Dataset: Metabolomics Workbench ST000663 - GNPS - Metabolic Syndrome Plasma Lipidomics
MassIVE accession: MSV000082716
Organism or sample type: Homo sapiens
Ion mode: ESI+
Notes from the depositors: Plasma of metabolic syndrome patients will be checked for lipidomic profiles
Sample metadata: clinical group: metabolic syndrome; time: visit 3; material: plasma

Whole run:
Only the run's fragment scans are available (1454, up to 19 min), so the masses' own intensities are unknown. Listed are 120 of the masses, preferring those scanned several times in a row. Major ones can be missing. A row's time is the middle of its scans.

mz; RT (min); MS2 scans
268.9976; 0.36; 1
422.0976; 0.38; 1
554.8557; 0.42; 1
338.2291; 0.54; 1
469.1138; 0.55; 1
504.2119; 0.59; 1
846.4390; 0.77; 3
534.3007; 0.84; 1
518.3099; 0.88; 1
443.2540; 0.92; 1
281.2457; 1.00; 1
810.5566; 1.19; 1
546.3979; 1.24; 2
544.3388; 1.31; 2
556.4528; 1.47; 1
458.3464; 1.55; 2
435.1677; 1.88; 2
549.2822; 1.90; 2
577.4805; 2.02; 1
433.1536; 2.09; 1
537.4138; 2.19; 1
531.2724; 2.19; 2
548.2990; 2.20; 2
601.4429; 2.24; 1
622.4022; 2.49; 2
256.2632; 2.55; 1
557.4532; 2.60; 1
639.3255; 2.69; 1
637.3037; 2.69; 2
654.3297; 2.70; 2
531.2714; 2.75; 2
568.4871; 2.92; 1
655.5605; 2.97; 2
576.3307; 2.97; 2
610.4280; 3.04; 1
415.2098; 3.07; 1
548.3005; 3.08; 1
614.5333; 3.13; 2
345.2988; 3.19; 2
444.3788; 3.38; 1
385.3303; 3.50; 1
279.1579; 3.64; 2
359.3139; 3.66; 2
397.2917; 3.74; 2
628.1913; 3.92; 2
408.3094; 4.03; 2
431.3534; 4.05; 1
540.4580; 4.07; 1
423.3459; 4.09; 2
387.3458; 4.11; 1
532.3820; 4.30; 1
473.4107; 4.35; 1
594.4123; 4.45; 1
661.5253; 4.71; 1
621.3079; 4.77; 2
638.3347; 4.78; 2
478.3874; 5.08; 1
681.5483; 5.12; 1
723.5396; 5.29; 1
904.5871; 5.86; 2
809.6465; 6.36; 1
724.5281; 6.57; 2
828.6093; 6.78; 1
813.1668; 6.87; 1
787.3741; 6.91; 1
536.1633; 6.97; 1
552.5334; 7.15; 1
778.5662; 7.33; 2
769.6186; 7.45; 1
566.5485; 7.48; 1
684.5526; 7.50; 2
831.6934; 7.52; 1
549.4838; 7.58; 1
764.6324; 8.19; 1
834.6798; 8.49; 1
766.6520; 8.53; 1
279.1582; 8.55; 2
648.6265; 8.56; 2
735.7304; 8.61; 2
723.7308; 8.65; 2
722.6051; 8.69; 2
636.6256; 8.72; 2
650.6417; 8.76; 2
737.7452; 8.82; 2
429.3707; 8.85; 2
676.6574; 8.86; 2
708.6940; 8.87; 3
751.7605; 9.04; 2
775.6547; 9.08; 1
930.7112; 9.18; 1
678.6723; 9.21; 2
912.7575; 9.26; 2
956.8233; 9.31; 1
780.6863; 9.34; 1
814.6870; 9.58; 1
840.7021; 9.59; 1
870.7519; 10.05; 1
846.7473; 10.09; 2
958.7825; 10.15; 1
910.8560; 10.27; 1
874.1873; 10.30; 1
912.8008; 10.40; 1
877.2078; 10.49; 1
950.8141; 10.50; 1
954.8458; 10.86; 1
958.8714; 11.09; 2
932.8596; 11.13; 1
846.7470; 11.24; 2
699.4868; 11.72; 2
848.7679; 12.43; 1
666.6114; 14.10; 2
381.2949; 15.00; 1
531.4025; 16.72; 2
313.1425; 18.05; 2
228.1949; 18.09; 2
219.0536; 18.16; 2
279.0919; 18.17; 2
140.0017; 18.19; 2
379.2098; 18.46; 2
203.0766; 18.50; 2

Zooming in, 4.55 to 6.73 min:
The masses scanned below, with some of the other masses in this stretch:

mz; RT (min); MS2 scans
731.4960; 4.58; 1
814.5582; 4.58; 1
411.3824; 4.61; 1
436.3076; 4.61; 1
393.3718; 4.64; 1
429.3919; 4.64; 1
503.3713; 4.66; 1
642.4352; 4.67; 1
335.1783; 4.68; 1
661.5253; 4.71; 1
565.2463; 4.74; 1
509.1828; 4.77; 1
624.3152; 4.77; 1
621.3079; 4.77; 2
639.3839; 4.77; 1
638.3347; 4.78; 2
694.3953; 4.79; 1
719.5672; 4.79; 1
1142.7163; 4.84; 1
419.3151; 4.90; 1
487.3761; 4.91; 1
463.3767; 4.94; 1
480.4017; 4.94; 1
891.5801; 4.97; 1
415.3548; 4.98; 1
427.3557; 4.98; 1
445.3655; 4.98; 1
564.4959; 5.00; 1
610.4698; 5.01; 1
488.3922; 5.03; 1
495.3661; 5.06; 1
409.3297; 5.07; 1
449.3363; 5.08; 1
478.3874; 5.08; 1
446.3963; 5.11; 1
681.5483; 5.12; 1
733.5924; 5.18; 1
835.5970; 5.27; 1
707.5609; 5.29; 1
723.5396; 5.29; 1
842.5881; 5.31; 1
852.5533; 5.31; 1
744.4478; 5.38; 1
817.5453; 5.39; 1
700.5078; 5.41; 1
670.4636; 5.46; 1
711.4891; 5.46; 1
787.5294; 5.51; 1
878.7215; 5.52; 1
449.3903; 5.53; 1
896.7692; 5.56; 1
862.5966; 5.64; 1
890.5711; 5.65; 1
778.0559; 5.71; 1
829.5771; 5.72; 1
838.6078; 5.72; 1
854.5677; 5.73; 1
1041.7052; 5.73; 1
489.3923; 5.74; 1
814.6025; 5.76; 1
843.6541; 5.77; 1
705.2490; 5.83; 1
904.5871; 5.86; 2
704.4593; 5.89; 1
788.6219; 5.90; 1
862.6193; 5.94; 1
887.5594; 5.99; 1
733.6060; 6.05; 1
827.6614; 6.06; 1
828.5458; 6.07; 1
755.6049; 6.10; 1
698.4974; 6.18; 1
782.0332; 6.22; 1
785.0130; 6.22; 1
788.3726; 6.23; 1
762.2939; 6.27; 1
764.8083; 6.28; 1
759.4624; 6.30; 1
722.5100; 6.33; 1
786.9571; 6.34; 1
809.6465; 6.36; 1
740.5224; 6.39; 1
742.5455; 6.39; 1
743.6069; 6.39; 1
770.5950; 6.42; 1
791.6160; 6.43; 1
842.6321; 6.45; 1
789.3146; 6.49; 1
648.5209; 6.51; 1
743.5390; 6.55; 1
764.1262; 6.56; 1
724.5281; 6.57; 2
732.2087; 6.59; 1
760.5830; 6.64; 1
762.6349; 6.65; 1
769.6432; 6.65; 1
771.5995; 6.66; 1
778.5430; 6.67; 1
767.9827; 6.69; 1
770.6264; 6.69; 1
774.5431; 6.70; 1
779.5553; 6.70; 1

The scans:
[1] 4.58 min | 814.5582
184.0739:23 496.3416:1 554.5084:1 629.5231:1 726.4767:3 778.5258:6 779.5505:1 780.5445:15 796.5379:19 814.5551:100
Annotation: The ion is C44H81NO10P+. This scan alone may not settle the call.

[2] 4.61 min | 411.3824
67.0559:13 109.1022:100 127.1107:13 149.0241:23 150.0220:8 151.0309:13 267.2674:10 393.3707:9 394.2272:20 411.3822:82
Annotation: The ion is C26H51O3+. Confidence 0.98.
Peaks: m/z 411.3822 C26H51O3+ precursor; m/z 393.3707 C26H49O2+; m/z 267.2674 C18H35O+; m/z 127.1107 C8H15O+; m/z 109.1022 C8H13+

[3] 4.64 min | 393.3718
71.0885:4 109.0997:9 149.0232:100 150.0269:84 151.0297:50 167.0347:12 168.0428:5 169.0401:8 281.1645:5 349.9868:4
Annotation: Best ion formula, uncertain: C26H49O2+. This ion alone may not settle the call. Some main peaks are unassigned, so the spectrum may be mixed.

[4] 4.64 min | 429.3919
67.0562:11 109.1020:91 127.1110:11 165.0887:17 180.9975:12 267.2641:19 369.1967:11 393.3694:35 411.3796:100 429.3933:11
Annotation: Best ion formula, uncertain: C26H53O4+. This ion alone may not settle the call.

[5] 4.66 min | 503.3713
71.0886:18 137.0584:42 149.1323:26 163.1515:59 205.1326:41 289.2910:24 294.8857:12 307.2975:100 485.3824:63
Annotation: Best ion formula, uncertain: C31H51O5+. This scan alone may not settle the call.

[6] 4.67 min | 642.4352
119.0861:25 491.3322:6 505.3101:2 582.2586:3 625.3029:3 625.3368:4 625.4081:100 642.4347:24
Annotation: Mass differences fit NH3 to 625.4081. By mass alone: 119.0861 C9H11+.

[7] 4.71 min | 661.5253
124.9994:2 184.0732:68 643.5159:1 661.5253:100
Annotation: Ion C36H74N2O6P+, likely [M+H]+ of C36H73N2O6P; structure open. Confidence 0.99.
Peaks: m/z 661.5253 C36H74N2O6P+ precursor; m/z 184.0732 C5H15NO4P+

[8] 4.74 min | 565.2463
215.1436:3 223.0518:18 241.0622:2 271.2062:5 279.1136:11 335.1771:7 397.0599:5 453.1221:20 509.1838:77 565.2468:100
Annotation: Best ion formula, uncertain: C29H43O7P2+. Confidence 0.58.
Peaks: m/z 565.2468 C29H43O7P2+ precursor; m/z 509.1838 C25H35O7P2+; m/z 453.1221 C21H27O7P2+; m/z 397.0599 C17H19O7P2+; m/z 271.2062 C19H27O+; m/z 223.0518 C11H12O3P+

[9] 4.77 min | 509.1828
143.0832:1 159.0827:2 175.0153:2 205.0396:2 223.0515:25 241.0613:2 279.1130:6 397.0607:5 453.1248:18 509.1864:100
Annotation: Reads as metal adduct ion. Confidence 0.66.

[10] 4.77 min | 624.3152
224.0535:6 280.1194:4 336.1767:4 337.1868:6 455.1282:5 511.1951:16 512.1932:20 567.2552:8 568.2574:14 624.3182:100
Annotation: Mass differences fit C4H8 to 568.2574. Ranked ion formulas (unconfirmed): C35H46NO9+ 0.19.

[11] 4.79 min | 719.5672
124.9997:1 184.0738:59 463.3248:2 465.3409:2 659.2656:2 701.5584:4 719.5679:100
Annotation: Ion C39H80N2O7P+, likely [M+H]+ of C39H79N2O7P; structure open. Confidence 0.97.
Peaks: m/z 719.5679 C39H80N2O7P+ precursor; m/z 701.5584 C39H78N2O6P+; m/z 184.0738 C5H15NO4P+

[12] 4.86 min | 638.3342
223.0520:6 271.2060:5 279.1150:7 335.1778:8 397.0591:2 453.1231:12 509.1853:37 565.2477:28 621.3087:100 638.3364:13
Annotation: Best ion formula, uncertain: C33H54NO7P2+. Confidence 0.59.
Peaks: m/z 638.3364 C33H54NO7P2+ precursor; m/z 621.3087 C33H51O7P2+; m/z 565.2477 C29H43O7P2+; m/z 509.1853 C25H35O7P2+; m/z 453.1231 C21H27O7P2+; m/z 271.2060 C19H27O+; m/z 223.0520 C11H12O3P+
Possible structures for C33H50O7P2 [M+NH4]+ (probability): 39% CC(C)(C)c1ccc(OP2OCC3(CO2)COP(=O)(Oc2ccc(C(C)(C)C)cc2C(C)(C)C)OC3)c(C(C)(C)C)c1; 61% something else

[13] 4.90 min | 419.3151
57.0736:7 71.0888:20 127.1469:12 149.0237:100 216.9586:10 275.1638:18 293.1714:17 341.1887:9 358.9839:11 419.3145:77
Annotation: The ion is C26H43O4+. Confidence 0.98. Likely class: Benzene and substituted derivatives. This scan alone may not settle the call.
Peaks: m/z 419.3145 C26H43O4+ precursor; m/z 275.1638 C17H23O3+; m/z 149.0237 C8H5O3+
Possible structures for C26H42O4 [M+H]+ (probability): 14% Diisononyl phthalate, CC(C)CCCCCCOC(=O)c1ccccc1C(=O)OCCCCCCC(C)C; 4% Octyl decyl phthalate, CCCCCCCCCCOC(=O)c1ccccc1C(=O)OCCCCCCCC; 3% Dinonyl phthalate, CCCCCCCCCOC(=O)c1ccccc1C(=O)OCCCCCCCCC; 79% something else

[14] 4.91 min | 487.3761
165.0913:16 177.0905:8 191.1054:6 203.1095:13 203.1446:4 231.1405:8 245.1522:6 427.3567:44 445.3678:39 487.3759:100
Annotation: The ion is C31H51O4+. Confidence 1.00.
Peaks: m/z 487.3759 C31H51O4+ precursor; m/z 445.3678 C29H49O3+; m/z 427.3567 C29H47O2+; m/z 245.1522 C16H21O2+; m/z 203.1446 C14H19O+; m/z 191.1054 C12H15O2+; m/z 177.0905 C11H13O2+; m/z 165.0913 C10H13O2+

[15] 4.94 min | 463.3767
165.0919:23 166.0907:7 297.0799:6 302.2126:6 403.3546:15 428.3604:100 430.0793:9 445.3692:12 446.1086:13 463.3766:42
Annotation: Best ion formula, uncertain: C29H51O4+. This ion alone may not settle the call. Some main peaks are unassigned, so the spectrum may be mixed.

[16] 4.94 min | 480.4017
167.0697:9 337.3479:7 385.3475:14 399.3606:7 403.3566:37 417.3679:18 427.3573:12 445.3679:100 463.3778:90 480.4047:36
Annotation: The ion is C29H54NO4+. Confidence 1.00.
Peaks: m/z 480.4047 C29H54NO4+ precursor; m/z 463.3778 C29H51O4+; m/z 445.3679 C29H49O3+; m/z 427.3573 C29H47O2+; m/z 403.3566 C27H47O2+; m/z 399.3606 C28H47O+; m/z 385.3475 C27H45O+; m/z 337.3479 C23H45O+; m/z 167.0697 C9H11O3+

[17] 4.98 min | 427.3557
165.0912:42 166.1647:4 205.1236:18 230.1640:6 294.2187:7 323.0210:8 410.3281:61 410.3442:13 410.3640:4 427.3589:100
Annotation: The ion is C29H47O2+. This scan alone may not settle the call.

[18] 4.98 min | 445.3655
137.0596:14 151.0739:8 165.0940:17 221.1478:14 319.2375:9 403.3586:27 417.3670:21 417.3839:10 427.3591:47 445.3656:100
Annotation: Ion C29H49O3+, likely [M+H]+ of C29H48O3; structure open. Confidence 0.75.
Peaks: m/z 445.3656 C29H49O3+ precursor; m/z 427.3591 C29H47O2+; m/z 403.3586 C27H47O2+; m/z 137.0596 C8H9O2+
Possible structures for C29H48O3 [M+H]+ (probability): 20% b-hydroxy-4b-methyl-5a-cholest-7-ene-4a-carboxylate, CC(C)CCCC(C)C1CCC2C3=CCC4C(C)(CCC(O)C4(C)C(=O)O)C3CCC21C; 4% CC(=CCCC(C)CCc1c(C)c(O)c(C)c(C)c1O)CCC=C(C)CCCC(C)(C)O; 76% something else

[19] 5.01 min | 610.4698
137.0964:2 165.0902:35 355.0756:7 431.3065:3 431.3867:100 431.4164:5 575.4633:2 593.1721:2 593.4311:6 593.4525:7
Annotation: [M+NH4]+ of C35H60O7; a weak lead is Cc1c(C)c2c(c(C)c1OC1OC(CO)C(O)C(O)C1O)CCC(C)(CCCC(C)CCCC(C)CCCC(C)C)O2 or something close to it. Confidence 0.67.
Peaks: m/z 431.3867 C29H51O2+; m/z 165.0902 C10H13O2+

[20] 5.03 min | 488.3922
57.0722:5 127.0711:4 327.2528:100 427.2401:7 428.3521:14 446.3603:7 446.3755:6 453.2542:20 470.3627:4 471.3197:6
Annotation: Ion C27H54NO6+, likely [M+NH4]+ of C27H50O6; structure open. Confidence 0.80.
Peaks: m/z 327.2528 C19H35O4+

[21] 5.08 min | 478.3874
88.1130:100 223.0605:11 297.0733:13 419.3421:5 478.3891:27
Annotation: The ion is C29H52NO4+. This scan alone may not settle the call. Confidence 0.94.
Peaks: m/z 478.3891 C29H52NO4+ precursor; m/z 88.1130 C5H14N+

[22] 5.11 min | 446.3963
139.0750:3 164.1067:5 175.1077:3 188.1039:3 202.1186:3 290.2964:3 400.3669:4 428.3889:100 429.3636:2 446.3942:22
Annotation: Best ion formula, uncertain: C29H52NO2+. Confidence 0.73.
Peaks: m/z 446.3942 C29H52NO2+ precursor; m/z 428.3889 C29H50NO+; m/z 164.1067 C10H14NO+
Possible structures for C29H51NO2 [M+H]+ (probability): 10% Cc1c(C)c2c(c(C)c1NO)CCC(C)(CCCC(C)CCCC(C)CCCC(C)C)O2; 4% Cc1c(N)c(C)c2c(c1CO)OC(C)(CCCC(C)CCCC(C)CCCC(C)C)CC2 (in silico); 86% something else

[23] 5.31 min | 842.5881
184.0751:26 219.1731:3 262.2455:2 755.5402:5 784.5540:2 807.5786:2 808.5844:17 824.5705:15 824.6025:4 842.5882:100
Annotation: Best ion formula, uncertain: C46H85NO10P+.

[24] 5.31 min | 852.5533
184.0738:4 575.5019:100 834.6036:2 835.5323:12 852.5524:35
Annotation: phosphatidylinositol; PI 34:2; C43H79O13P; [M+NH4]+. Only the total of carbons and double bonds is known.
Peaks: m/z 852.5524 C43H83NO13P+ precursor; m/z 835.5323 C43H80O13P+; m/z 575.5019 C37H67O4+

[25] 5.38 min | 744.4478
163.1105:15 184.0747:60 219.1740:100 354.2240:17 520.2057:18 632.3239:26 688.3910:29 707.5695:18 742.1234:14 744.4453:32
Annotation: Mass differences fit C4H8 to 688.3910. Ranked ion formulas (unconfirmed): C38H66NO13+ 0.09.

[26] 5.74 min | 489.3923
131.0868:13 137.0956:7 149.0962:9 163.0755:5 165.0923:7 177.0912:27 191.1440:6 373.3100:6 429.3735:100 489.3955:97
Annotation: The ion is C31H53O4+. Confidence 0.98.
Peaks: m/z 489.3955 C31H53O4+ precursor; m/z 429.3735 C29H49O2+; m/z 373.3100 C25H41O2+; m/z 191.1440 C13H19O+; m/z 177.0912 C11H13O2+; m/z 163.0755 C10H11O2+; m/z 149.0962 C10H13O+; m/z 137.0956 C9H13O+

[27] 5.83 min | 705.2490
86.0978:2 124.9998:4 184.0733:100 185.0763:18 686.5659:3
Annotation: Ranked ion formulas (unconfirmed): C24H46N2NaO20+ 0.16.

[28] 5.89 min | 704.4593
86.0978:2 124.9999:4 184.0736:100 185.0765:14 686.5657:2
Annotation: Lipid: PC O-32:8 (C40H66NO7P, [M+H]+).
Peaks: m/z 184.0736 C5H15NO4P+

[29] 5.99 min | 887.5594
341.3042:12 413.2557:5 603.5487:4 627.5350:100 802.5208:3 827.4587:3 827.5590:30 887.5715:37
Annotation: Ion C47H84O13P+, likely [M+H]+ of C47H83O13P; structure open. Confidence 0.96.
Peaks: m/z 887.5715 C47H84O13P+ precursor; m/z 627.5350 C41H71O4+; m/z 413.2557 C22H37O7+; m/z 341.3042 C21H41O3+

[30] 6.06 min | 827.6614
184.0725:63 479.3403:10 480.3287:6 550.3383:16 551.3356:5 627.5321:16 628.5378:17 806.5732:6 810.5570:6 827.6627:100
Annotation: Best ion formula, uncertain: C47H92N2O7P+.
Peaks: m/z 827.6627 C47H92N2O7P+ precursor; m/z 184.0725 C5H15NO4P+

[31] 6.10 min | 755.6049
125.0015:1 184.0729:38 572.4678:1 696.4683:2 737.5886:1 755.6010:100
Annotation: Fragments are those of a sphingomyelin. Mass fits SM 38:3;O2, C43H83N2O6P, as [M+H]+. Only the total of carbons and double bonds is known.
Peaks: m/z 755.6010 C43H84N2O6P+ precursor; m/z 184.0729 C5H15NO4P+

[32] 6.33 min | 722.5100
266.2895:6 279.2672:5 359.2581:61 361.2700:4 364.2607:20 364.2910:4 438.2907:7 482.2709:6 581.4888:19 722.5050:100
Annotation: C41H72NO7P, [M+H]+: PE O-36:6 or an isomer (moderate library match).
Peaks: m/z 722.5050 C41H73NO7P+ precursor; m/z 364.2607 C18H39NO4P+; m/z 359.2581 C23H35O3+; m/z 279.2672 C19H35O+

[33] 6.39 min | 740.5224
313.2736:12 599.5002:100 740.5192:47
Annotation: The ion is C41H75NO8P+. Confidence 1.00.
Peaks: m/z 740.5192 C41H75NO8P+ precursor; m/z 599.5002 C39H67O4+; m/z 313.2736 C19H37O3+

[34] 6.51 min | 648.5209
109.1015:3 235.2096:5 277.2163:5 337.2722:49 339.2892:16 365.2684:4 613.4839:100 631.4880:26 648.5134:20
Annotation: Best ion formula, uncertain: C39H70NO6+.
Peaks: m/z 648.5134 C39H70NO6+ precursor; m/z 613.4839 C39H65O5+; m/z 365.2684 C22H37O4+; m/z 339.2892 C21H39O3+; m/z 337.2722 C21H37O3+; m/z 277.2163 C18H29O2+

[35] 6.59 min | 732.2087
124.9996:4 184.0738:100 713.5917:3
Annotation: Ranked ion formulas (unconfirmed): C27H43NO20P+ 0.09.

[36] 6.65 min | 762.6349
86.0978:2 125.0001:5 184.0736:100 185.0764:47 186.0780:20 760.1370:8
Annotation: [M+H]+ of PC O-35:0, C43H88NO7P (rule-based lipid annotation).
Peaks: m/z 184.0736 C5H15NO4P+; m/z 125.0001 C2H6O4P+

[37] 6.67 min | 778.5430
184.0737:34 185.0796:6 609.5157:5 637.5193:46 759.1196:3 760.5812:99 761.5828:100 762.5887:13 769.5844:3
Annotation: The ion is C44H77NO8P+. Some main peaks are unassigned, so the spectrum may be mixed.

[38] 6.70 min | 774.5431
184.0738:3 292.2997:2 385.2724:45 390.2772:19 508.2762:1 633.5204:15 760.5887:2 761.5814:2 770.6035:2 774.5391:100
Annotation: The ion is C45H77NO7P+. Confidence 1.00.
Peaks: m/z 774.5391 C45H77NO7P+ precursor; m/z 184.0738 C5H15NO4P+

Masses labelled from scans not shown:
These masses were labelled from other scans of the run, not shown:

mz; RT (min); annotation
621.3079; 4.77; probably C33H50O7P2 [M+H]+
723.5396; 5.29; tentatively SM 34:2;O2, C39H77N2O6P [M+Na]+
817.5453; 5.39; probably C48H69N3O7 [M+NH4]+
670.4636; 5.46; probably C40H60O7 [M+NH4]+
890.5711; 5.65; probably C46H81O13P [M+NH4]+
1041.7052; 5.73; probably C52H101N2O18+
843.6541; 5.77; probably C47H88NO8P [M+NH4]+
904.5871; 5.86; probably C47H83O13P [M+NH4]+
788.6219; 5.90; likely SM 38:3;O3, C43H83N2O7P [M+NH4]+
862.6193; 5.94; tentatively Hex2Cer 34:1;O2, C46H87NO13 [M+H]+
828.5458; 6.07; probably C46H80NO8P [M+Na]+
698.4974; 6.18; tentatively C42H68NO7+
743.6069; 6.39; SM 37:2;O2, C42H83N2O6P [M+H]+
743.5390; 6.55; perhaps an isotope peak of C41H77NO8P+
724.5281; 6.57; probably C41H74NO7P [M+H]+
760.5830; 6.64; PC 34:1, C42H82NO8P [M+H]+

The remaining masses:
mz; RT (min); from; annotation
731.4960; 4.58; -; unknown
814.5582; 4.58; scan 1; probably C44H81NO10P+
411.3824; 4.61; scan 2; C26H51O3+
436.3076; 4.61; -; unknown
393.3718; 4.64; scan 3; tentatively C26H49O2+ (the spectrum may be mixed)
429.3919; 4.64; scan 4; tentatively C26H53O4+
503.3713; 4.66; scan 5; tentatively C31H51O5+
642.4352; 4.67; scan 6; unknown
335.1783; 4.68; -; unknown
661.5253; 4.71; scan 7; probably C36H73N2O6P [M+H]+
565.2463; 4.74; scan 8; tentatively C29H43O7P2+
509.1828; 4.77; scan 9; probably a metal adduct ion
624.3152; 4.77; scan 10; unknown
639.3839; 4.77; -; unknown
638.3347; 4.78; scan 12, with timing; probably [M+NH4]+ of the molecule that gives 621.3079 (C33H50O7P2)
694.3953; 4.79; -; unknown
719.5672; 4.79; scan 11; probably C39H79N2O7P [M+H]+
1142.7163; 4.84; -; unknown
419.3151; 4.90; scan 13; probably C26H43O4+
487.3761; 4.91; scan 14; C31H51O4+
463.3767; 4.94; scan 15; tentatively C29H51O4+ (the spectrum may be mixed)
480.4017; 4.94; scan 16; C29H54NO4+
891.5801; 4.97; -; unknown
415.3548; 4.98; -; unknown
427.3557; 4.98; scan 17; probably C29H47O2+
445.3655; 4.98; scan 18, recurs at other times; probably C29H48O3 [M+H]+ (perhaps background, or a peak's tail)
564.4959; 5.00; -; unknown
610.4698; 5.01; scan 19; tentatively Cc1c(C)c2c(c(C)c1OC1OC(CO)C(O)C(O)C1O)CCC(C)(CCCC(C)CCCC(C)CCCC(C)C)O2 or an isomer, C35H60O7 [M+NH4]+
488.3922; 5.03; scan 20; probably C27H50O6 [M+NH4]+
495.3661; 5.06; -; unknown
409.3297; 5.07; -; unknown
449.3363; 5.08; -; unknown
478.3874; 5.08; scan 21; probably C29H52NO4+
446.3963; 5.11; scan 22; tentatively C29H52NO2+
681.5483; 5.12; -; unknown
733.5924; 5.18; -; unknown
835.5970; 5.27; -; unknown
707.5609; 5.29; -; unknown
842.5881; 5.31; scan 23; tentatively C46H85NO10P+
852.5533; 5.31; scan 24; PI 34:2, C43H79O13P [M+NH4]+
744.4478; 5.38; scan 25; unknown
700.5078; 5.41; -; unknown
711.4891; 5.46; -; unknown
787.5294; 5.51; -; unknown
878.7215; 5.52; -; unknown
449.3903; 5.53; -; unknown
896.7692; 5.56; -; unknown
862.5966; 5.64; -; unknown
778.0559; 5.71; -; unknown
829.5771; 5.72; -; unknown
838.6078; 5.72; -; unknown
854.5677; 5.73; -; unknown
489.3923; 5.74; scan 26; C31H53O4+
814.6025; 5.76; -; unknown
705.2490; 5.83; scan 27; unknown
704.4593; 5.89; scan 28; PC O-32:8, C40H66NO7P [M+H]+
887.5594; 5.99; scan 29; probably C47H83O13P [M+H]+
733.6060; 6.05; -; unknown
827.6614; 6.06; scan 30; tentatively C47H92N2O7P+
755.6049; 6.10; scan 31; SM 38:3;O2, C43H83N2O6P [M+H]+
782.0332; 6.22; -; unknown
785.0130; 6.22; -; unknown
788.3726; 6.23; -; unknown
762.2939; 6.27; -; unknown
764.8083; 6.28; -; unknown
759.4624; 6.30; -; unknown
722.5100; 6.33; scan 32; tentatively PE O-36:6 or an isomer, C41H72NO7P [M+H]+
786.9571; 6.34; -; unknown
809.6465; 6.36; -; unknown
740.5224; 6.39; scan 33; C41H75NO8P+
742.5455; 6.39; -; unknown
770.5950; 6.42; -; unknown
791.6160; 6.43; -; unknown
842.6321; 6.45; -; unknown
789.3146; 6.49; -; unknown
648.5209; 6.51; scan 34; tentatively C39H70NO6+
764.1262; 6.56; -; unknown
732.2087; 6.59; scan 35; unknown
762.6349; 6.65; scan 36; PC O-35:0, C43H88NO7P [M+H]+
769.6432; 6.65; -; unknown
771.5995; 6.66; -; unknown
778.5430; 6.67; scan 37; probably C44H77NO8P+ (the spectrum may be mixed)
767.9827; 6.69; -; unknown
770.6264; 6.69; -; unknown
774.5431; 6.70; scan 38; C45H77NO7P+
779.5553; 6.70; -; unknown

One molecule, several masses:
- At 4.77 min, 2 masses probably come from one molecule, C33H50O7P2: 621.3079 [M+H]+ and 638.3347 [M+NH4]+.